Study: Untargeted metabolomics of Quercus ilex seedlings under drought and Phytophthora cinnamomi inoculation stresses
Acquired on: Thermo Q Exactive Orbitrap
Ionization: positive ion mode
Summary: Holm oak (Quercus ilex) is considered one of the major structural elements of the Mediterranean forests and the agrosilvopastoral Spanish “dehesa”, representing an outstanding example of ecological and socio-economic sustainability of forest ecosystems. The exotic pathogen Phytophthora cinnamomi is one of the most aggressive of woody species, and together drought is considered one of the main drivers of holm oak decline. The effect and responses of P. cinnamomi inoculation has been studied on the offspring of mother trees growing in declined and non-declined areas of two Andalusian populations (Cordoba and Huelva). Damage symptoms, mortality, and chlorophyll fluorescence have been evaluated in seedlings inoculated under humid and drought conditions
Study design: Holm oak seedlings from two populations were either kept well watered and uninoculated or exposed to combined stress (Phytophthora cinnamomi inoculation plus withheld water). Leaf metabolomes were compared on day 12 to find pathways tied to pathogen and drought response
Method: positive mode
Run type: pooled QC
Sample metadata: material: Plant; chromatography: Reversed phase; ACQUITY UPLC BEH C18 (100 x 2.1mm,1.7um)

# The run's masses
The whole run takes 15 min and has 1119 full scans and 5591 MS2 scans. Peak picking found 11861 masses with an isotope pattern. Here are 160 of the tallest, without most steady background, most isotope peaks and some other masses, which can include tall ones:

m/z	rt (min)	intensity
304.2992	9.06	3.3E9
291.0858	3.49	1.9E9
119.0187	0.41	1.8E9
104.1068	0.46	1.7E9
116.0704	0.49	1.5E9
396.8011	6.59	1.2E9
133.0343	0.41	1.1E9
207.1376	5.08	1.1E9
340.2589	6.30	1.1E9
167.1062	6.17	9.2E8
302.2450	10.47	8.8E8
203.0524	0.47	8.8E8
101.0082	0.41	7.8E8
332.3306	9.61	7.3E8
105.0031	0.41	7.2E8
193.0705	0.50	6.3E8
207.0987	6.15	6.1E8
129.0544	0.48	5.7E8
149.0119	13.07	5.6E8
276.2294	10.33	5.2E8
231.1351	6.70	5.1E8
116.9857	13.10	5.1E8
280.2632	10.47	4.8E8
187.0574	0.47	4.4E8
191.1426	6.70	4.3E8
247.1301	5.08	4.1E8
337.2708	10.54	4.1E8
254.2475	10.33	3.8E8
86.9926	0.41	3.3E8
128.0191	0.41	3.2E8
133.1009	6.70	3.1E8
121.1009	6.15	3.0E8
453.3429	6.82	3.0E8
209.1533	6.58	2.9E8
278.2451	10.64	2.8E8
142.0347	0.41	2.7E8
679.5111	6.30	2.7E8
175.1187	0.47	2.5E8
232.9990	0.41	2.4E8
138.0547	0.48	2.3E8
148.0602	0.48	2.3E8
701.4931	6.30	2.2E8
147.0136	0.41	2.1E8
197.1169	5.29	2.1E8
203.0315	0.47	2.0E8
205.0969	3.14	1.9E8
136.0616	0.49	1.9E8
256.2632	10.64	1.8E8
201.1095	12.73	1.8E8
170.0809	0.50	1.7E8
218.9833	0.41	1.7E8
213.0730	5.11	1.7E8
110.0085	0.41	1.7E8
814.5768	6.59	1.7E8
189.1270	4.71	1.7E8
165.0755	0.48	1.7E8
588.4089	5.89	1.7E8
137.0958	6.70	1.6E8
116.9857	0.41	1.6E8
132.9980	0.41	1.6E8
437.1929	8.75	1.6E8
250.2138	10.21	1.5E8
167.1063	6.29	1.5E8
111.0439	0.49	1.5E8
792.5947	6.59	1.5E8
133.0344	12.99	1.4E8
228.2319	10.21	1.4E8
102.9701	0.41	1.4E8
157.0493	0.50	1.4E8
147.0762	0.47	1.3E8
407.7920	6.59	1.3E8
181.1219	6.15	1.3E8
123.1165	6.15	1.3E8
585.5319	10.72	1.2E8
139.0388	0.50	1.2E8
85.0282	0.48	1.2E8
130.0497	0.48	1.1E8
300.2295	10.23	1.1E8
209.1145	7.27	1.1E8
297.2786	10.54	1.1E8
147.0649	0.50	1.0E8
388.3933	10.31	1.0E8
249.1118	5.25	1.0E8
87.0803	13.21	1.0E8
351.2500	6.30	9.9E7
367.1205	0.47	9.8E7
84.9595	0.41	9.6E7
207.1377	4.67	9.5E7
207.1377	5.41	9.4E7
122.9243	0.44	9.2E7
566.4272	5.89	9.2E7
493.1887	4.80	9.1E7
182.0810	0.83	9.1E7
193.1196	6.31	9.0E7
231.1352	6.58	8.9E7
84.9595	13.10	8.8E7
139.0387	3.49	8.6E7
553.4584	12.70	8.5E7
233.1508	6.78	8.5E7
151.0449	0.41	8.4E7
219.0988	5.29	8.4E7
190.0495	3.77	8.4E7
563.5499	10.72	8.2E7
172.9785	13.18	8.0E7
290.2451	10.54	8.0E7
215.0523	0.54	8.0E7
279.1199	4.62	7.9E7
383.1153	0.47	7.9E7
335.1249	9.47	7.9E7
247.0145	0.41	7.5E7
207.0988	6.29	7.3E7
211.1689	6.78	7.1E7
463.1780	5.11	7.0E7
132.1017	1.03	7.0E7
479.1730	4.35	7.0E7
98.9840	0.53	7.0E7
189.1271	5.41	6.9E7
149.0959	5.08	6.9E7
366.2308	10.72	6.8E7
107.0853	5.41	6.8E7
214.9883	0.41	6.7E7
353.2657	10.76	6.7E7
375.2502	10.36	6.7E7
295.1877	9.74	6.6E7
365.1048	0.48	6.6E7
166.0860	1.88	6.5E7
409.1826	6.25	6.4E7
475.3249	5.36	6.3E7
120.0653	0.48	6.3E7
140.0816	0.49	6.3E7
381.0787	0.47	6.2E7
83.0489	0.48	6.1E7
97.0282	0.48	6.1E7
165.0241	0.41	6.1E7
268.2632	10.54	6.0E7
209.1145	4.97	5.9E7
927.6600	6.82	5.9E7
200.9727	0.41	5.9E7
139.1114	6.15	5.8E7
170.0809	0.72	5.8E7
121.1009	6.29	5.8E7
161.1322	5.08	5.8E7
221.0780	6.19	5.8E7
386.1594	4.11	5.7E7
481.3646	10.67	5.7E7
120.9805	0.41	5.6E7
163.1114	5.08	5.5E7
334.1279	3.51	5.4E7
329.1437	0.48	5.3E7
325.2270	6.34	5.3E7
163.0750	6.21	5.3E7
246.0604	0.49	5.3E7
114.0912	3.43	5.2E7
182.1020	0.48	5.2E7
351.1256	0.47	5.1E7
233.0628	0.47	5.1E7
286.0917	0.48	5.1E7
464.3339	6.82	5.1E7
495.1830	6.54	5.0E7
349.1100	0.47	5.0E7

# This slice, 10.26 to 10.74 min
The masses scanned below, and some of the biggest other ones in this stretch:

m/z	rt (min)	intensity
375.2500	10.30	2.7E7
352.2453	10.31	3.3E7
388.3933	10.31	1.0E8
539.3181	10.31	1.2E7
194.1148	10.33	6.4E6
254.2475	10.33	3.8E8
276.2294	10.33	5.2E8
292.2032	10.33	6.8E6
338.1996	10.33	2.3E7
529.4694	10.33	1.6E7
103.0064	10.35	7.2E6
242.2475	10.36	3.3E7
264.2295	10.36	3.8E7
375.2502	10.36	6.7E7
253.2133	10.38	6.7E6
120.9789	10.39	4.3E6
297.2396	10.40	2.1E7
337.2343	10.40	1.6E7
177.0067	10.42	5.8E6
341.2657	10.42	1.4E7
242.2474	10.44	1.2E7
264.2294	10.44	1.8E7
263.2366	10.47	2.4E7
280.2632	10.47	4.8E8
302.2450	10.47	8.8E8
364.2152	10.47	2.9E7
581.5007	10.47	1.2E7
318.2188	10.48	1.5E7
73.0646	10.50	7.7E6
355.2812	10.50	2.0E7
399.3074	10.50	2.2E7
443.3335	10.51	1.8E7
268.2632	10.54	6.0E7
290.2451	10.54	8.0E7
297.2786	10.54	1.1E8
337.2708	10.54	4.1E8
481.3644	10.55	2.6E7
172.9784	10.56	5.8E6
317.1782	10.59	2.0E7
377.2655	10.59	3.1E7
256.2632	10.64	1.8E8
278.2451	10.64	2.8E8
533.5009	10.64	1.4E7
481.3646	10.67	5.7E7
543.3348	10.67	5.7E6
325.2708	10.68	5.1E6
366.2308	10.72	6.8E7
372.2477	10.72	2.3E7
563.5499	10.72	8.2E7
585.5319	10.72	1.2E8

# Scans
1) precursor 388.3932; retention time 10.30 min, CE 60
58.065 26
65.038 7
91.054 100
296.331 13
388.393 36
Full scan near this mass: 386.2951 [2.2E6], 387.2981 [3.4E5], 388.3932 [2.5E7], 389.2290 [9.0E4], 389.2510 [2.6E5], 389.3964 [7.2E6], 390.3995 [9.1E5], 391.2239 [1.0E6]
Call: Likely N-Benzyldimethylstearyl ammonium, CCCCCCCCCCCCCCCCCC[N+](C)(C)Cc1ccccc1 or a close isomer (C27H50N, [M]+).

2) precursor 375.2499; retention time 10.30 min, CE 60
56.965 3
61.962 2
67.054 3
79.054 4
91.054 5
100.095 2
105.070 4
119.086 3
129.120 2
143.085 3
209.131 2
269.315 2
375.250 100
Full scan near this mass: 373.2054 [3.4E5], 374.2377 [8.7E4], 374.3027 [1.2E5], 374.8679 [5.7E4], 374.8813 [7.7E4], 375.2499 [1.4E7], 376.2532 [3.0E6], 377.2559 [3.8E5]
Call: Likely the lipid MG 18:3 (C21H36O4, [M+Na]+). This ion alone may not settle the call.

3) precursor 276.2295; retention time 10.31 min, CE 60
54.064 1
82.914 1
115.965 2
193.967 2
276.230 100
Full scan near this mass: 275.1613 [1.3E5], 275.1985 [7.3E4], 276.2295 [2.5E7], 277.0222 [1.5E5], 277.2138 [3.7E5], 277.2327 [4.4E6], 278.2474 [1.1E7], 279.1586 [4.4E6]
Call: Composition C16H31NNaO+; not identified further. This ion alone may not settle the call.

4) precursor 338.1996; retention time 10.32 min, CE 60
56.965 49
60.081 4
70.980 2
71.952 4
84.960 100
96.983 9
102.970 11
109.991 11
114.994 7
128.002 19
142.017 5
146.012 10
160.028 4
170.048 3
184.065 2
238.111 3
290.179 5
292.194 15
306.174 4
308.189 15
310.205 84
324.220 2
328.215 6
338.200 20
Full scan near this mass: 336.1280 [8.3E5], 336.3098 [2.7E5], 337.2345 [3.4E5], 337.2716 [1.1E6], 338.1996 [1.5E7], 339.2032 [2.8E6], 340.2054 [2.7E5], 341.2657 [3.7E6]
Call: Precursor loses CO to 310.205, CH2O to 308.189, CH2O2 to 292.194. Formula: undetermined. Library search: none.

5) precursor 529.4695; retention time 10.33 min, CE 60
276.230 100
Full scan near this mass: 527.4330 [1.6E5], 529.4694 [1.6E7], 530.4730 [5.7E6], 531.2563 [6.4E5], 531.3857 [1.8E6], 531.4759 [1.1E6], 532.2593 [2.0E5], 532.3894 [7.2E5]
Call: Appears at about the same time as scan 3, and the two masses fit one molecule, C16H31NO, as [M+Na]+ there and [2M+Na]+ here. Tentatively the lipid FA 16:1 amide (C16H31NO, [2M+Na]+). This ion alone may not settle the call.

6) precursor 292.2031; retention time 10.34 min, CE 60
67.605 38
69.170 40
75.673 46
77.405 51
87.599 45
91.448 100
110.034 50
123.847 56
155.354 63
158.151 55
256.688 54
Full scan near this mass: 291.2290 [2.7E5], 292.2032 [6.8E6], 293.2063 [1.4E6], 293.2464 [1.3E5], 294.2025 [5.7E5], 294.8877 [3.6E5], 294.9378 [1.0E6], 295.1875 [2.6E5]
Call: Elutes with scan 5, and the two masses fit one molecule, C16H31NO, as [2M+Na]+ there and [M+K]+ here. So this ion is probably C16H31KNO+.

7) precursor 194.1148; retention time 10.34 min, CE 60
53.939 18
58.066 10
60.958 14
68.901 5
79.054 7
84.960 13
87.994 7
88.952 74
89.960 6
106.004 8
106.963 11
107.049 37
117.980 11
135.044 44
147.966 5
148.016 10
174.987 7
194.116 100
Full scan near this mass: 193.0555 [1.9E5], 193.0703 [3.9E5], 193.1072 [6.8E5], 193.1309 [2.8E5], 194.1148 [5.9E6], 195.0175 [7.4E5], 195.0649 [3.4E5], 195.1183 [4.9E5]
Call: Composition C9H17NNaO2+; not identified further. This ion alone may not settle the call. Much of the strong signal is not assigned to this ion.

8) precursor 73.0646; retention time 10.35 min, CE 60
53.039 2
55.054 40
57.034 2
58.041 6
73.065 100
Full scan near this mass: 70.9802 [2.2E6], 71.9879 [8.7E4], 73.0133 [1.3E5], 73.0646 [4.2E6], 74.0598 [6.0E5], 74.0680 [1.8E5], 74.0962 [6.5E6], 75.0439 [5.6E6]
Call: Precursor loses H2O to 55.054. Likely formula C4H8O ([M+H]+, ion C4H9O+). Likely class: Organooxygen compounds.
Ranked candidates for C4H8O [M+H]+: 0.29 Butanone, CCC(C)=O; 0.11 2-methylpropanal, CC(C)C=O; 0.60 not listed

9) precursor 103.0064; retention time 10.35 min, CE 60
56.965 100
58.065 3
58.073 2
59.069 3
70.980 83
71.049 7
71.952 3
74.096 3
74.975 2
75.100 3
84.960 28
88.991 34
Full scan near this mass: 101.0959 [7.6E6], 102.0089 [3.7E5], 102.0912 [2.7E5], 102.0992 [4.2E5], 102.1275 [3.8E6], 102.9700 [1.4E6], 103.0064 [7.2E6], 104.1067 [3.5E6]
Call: Probably not a sample metabolite as such: calcium adduct ion, CaC2H7O2+.

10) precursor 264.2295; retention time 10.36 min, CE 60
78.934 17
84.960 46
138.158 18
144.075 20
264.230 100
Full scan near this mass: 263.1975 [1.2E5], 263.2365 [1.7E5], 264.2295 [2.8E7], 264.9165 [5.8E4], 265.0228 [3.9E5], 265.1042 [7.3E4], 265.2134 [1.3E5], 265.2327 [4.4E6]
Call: Composition C15H31NNaO+; not identified further. This ion alone may not settle the call.

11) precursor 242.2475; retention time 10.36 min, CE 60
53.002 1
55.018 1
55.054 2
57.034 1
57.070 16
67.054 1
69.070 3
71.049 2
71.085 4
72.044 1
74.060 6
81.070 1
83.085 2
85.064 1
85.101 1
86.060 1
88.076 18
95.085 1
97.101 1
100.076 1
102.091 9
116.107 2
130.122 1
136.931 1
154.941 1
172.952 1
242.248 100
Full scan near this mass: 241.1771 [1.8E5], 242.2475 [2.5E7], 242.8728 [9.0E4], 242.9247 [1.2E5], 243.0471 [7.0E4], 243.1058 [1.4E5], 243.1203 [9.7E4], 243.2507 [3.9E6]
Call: Fragment formulas: 88.076 C4H10NO+, 57.070 C4H9+. [M+H]+ of C15H31NO; a weak lead is Pentadecanamide, CCCCCCCCCCCCCCC(N)=O or something close to it. Likely class: Fatty Acyls.
Ranked candidates for C15H31NO [M+H]+: 0.29 Pentadecanamide, CCCCCCCCCCCCCCC(N)=O; 0.71 not listed

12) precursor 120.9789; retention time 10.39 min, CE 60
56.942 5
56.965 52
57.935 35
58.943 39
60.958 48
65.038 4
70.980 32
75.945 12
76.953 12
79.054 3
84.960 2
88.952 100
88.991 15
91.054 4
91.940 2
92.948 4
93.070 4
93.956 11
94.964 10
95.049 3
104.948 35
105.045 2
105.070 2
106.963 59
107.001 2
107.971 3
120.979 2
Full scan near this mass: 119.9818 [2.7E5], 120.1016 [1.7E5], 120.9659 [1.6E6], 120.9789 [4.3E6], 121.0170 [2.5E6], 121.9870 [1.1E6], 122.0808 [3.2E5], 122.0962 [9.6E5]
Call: Likely inorganic or metal-containing ion. The spectrum may be mixed.

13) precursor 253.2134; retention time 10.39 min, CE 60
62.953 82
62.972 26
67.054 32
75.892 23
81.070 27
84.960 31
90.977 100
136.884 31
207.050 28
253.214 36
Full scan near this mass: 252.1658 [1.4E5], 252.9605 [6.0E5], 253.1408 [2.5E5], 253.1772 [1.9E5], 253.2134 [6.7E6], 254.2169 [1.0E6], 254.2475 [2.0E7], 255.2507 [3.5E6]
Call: Formula: undetermined. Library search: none.

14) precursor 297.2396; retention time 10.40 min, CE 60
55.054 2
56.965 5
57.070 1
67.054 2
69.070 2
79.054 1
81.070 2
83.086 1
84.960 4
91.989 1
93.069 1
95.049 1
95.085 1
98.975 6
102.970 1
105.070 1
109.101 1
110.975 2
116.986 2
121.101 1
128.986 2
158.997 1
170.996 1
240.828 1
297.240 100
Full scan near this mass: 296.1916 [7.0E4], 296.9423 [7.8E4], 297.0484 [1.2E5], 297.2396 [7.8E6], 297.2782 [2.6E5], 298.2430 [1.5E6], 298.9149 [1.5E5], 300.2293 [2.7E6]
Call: Small ions: 95.085 C7H11+, 81.070 C6H9+, 69.070 C5H9+, 67.054 C5H7+, 55.054 C4H7+. Formula: undetermined. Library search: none.

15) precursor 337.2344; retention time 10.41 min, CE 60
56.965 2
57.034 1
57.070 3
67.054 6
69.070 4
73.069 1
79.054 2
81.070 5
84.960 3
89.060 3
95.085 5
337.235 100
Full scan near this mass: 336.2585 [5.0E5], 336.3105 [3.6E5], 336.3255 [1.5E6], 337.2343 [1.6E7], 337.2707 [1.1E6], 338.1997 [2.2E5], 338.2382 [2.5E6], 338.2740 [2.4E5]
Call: [M+Na]+ of C18H34O4, probably Dibutyl sebacate, CCCCOC(=O)CCCCCCCCC(=O)OCCCC. This ion alone may not settle the call.

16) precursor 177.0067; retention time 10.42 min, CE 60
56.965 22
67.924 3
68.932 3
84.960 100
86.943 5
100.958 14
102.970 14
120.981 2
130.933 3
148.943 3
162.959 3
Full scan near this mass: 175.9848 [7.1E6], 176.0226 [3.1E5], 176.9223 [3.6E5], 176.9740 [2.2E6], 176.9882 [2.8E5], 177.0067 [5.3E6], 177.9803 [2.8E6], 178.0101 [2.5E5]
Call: Likely inorganic or metal-containing ion.

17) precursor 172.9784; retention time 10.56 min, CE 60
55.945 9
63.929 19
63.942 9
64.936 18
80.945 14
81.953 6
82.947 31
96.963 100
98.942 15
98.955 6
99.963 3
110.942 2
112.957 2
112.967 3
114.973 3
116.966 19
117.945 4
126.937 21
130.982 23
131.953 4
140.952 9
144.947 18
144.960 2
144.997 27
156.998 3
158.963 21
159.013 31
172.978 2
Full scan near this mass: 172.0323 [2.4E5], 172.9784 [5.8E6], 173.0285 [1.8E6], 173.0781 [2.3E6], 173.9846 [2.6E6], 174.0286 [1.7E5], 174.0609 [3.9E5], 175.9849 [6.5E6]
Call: Likely inorganic or metal-containing ion.

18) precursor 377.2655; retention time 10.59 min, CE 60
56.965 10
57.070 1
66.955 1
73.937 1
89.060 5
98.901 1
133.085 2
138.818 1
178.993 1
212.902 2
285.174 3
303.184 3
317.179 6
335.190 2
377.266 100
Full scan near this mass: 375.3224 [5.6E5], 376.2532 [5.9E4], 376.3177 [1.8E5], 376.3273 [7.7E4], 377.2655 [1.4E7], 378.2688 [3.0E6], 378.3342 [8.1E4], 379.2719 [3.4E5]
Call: Small ions: 89.060 C4H9O2+, 57.070 C4H9+. Possible markers: 89.060 (polyethylene glycol unit). Formula: undetermined. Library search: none.

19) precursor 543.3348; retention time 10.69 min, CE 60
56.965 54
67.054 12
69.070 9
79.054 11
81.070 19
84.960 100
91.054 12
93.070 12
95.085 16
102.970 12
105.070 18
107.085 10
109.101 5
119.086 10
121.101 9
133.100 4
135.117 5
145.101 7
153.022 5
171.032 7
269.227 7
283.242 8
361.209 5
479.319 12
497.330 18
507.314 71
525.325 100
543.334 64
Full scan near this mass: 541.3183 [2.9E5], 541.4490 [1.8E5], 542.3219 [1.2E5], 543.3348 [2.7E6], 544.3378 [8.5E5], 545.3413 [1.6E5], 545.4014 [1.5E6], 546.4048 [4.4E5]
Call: Precursor loses H2O to 525.325, 2 H2O to 507.314, CH2O2 to 497.330, CH2O2 + H2O to 479.319. Small ions: 105.070 C8H9+, 95.085 C7H11+, 93.070 C7H9+, 81.070 C6H9+, 67.054 C5H7+. Formula: undetermined. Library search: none.

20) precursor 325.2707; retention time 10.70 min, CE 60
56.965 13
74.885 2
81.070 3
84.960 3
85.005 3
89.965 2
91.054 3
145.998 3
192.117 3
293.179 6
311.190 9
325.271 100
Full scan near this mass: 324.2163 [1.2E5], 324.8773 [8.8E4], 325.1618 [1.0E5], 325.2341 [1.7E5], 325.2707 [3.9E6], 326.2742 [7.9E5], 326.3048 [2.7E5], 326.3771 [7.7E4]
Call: Small ions: 91.054 C7H7+, 81.070 C6H9+. Possible markers: 91.054 (benzyl or tropylium). Formula: undetermined. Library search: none.

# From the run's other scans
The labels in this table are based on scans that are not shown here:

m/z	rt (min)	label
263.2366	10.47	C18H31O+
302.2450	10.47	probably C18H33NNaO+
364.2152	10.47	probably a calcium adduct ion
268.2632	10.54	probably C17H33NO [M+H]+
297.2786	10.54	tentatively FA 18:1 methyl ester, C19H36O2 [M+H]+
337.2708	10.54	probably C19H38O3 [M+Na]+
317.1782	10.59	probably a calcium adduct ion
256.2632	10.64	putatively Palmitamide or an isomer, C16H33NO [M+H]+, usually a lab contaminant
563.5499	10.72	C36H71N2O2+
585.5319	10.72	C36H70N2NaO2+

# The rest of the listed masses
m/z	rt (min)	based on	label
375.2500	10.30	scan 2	likely MG 18:3, C21H36O4 [M+Na]+
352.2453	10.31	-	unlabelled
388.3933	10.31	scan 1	likely N-Benzyldimethylstearyl ammonium or an isomer, C27H50N [M]+, usually a lab contaminant
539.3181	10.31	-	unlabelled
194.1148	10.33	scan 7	probably C9H17NNaO2+ (the spectrum may be mixed)
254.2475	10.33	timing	probably [M+H]+ of the molecule that gives 529.4694 (tentatively FA 16:1 amide), usually a lab contaminant
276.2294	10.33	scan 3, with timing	probably [M+Na]+ of the molecule that gives 529.4694 (tentatively FA 16:1 amide), usually a lab contaminant
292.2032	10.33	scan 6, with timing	probably [M+K]+ of the molecule that gives 529.4694 (tentatively FA 16:1 amide), usually a lab contaminant
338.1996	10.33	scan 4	unlabelled
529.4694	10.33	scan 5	tentatively FA 16:1 amide, C16H31NO [2M+Na]+, usually a lab contaminant
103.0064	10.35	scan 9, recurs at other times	probably a calcium adduct ion (perhaps background, or a peak's tail)
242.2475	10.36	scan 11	tentatively Pentadecanamide or an isomer, C15H31NO [M+H]+
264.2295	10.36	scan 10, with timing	probably [M+Na]+ of the molecule that gives 242.2475 (tentatively Pentadecanamide or an isomer)
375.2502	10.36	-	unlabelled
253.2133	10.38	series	likely a PEG-type polymer or detergent, one of a series 44.026 Da apart in neutral mass
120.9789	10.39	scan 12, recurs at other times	probably an inorganic or metal-containing ion (perhaps background, or a peak's tail)
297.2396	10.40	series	likely a PEG-type polymer or detergent, one of a series 44.026 Da apart in neutral mass
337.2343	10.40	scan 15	likely Dibutyl sebacate, C18H34O4 [M+Na]+, usually a lab contaminant
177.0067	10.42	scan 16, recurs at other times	probably an inorganic or metal-containing ion (perhaps background, or a peak's tail)
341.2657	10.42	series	likely a PEG-type polymer or detergent, one of a series 44.026 Da apart in neutral mass
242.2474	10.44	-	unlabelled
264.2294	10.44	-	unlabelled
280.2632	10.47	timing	probably [M+H]+ of the molecule that gives 302.2450 (C18H33NO)
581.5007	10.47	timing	probably [2M+Na]+ of the molecule that gives 302.2450 (C18H33NO)
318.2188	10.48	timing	probably [M+K]+ of the molecule that gives 302.2450 (C18H33NO)
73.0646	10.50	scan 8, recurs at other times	probably C4H8O [M+H]+ (perhaps background, or a peak's tail)
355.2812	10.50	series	likely a PEG-type polymer or detergent, one of a series 44.026 Da apart in neutral mass
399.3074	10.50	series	likely a PEG-type polymer or detergent, one of a series 44.026 Da apart in neutral mass
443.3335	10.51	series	likely a PEG-type polymer or detergent, one of a series 44.026 Da apart in neutral mass
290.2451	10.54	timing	probably [M+Na]+ of the molecule that gives 268.2632 (C17H33NO)
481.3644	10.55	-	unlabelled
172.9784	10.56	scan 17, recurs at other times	probably an inorganic or metal-containing ion (perhaps background, or a peak's tail)
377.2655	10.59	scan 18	unlabelled
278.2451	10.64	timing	probably [M+Na]+ of the molecule that gives 256.2632 (putatively Palmitamide or an isomer), usually a lab contaminant
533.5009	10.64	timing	probably [2M+Na]+ of the molecule that gives 256.2632 (putatively Palmitamide or an isomer), usually a lab contaminant
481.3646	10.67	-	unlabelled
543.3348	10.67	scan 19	unlabelled
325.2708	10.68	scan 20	unlabelled
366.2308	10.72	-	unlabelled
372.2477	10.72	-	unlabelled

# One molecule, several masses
- At 10.33 min, 4 masses probably come from one molecule, tentatively FA 16:1 amide (C16H31NO), usually a lab contaminant: 529.4694 [2M+Na]+, 254.2475 [M+H]+, 276.2294 [M+Na]+ and 292.2032 [M+K]+.
- At 10.36 min, 2 masses probably come from one molecule, tentatively Pentadecanamide or an isomer (C15H31NO): 242.2475 [M+H]+ and 264.2295 [M+Na]+.
- At 10.47 min, 4 masses probably come from one molecule, C18H33NO: 302.2450 [M+Na]+, 280.2632 [M+H]+, 318.2188 [M+K]+ and 581.5007 [2M+Na]+.
- At 10.54 min, 2 masses probably come from one molecule, C17H33NO: 268.2632 [M+H]+ and 290.2451 [M+Na]+.
- At 10.64 min, 3 masses probably come from one molecule, putatively Palmitamide or an isomer (C16H33NO), usually a lab contaminant: 256.2632 [M+H]+, 278.2451 [M+Na]+ and 533.5009 [2M+Na]+.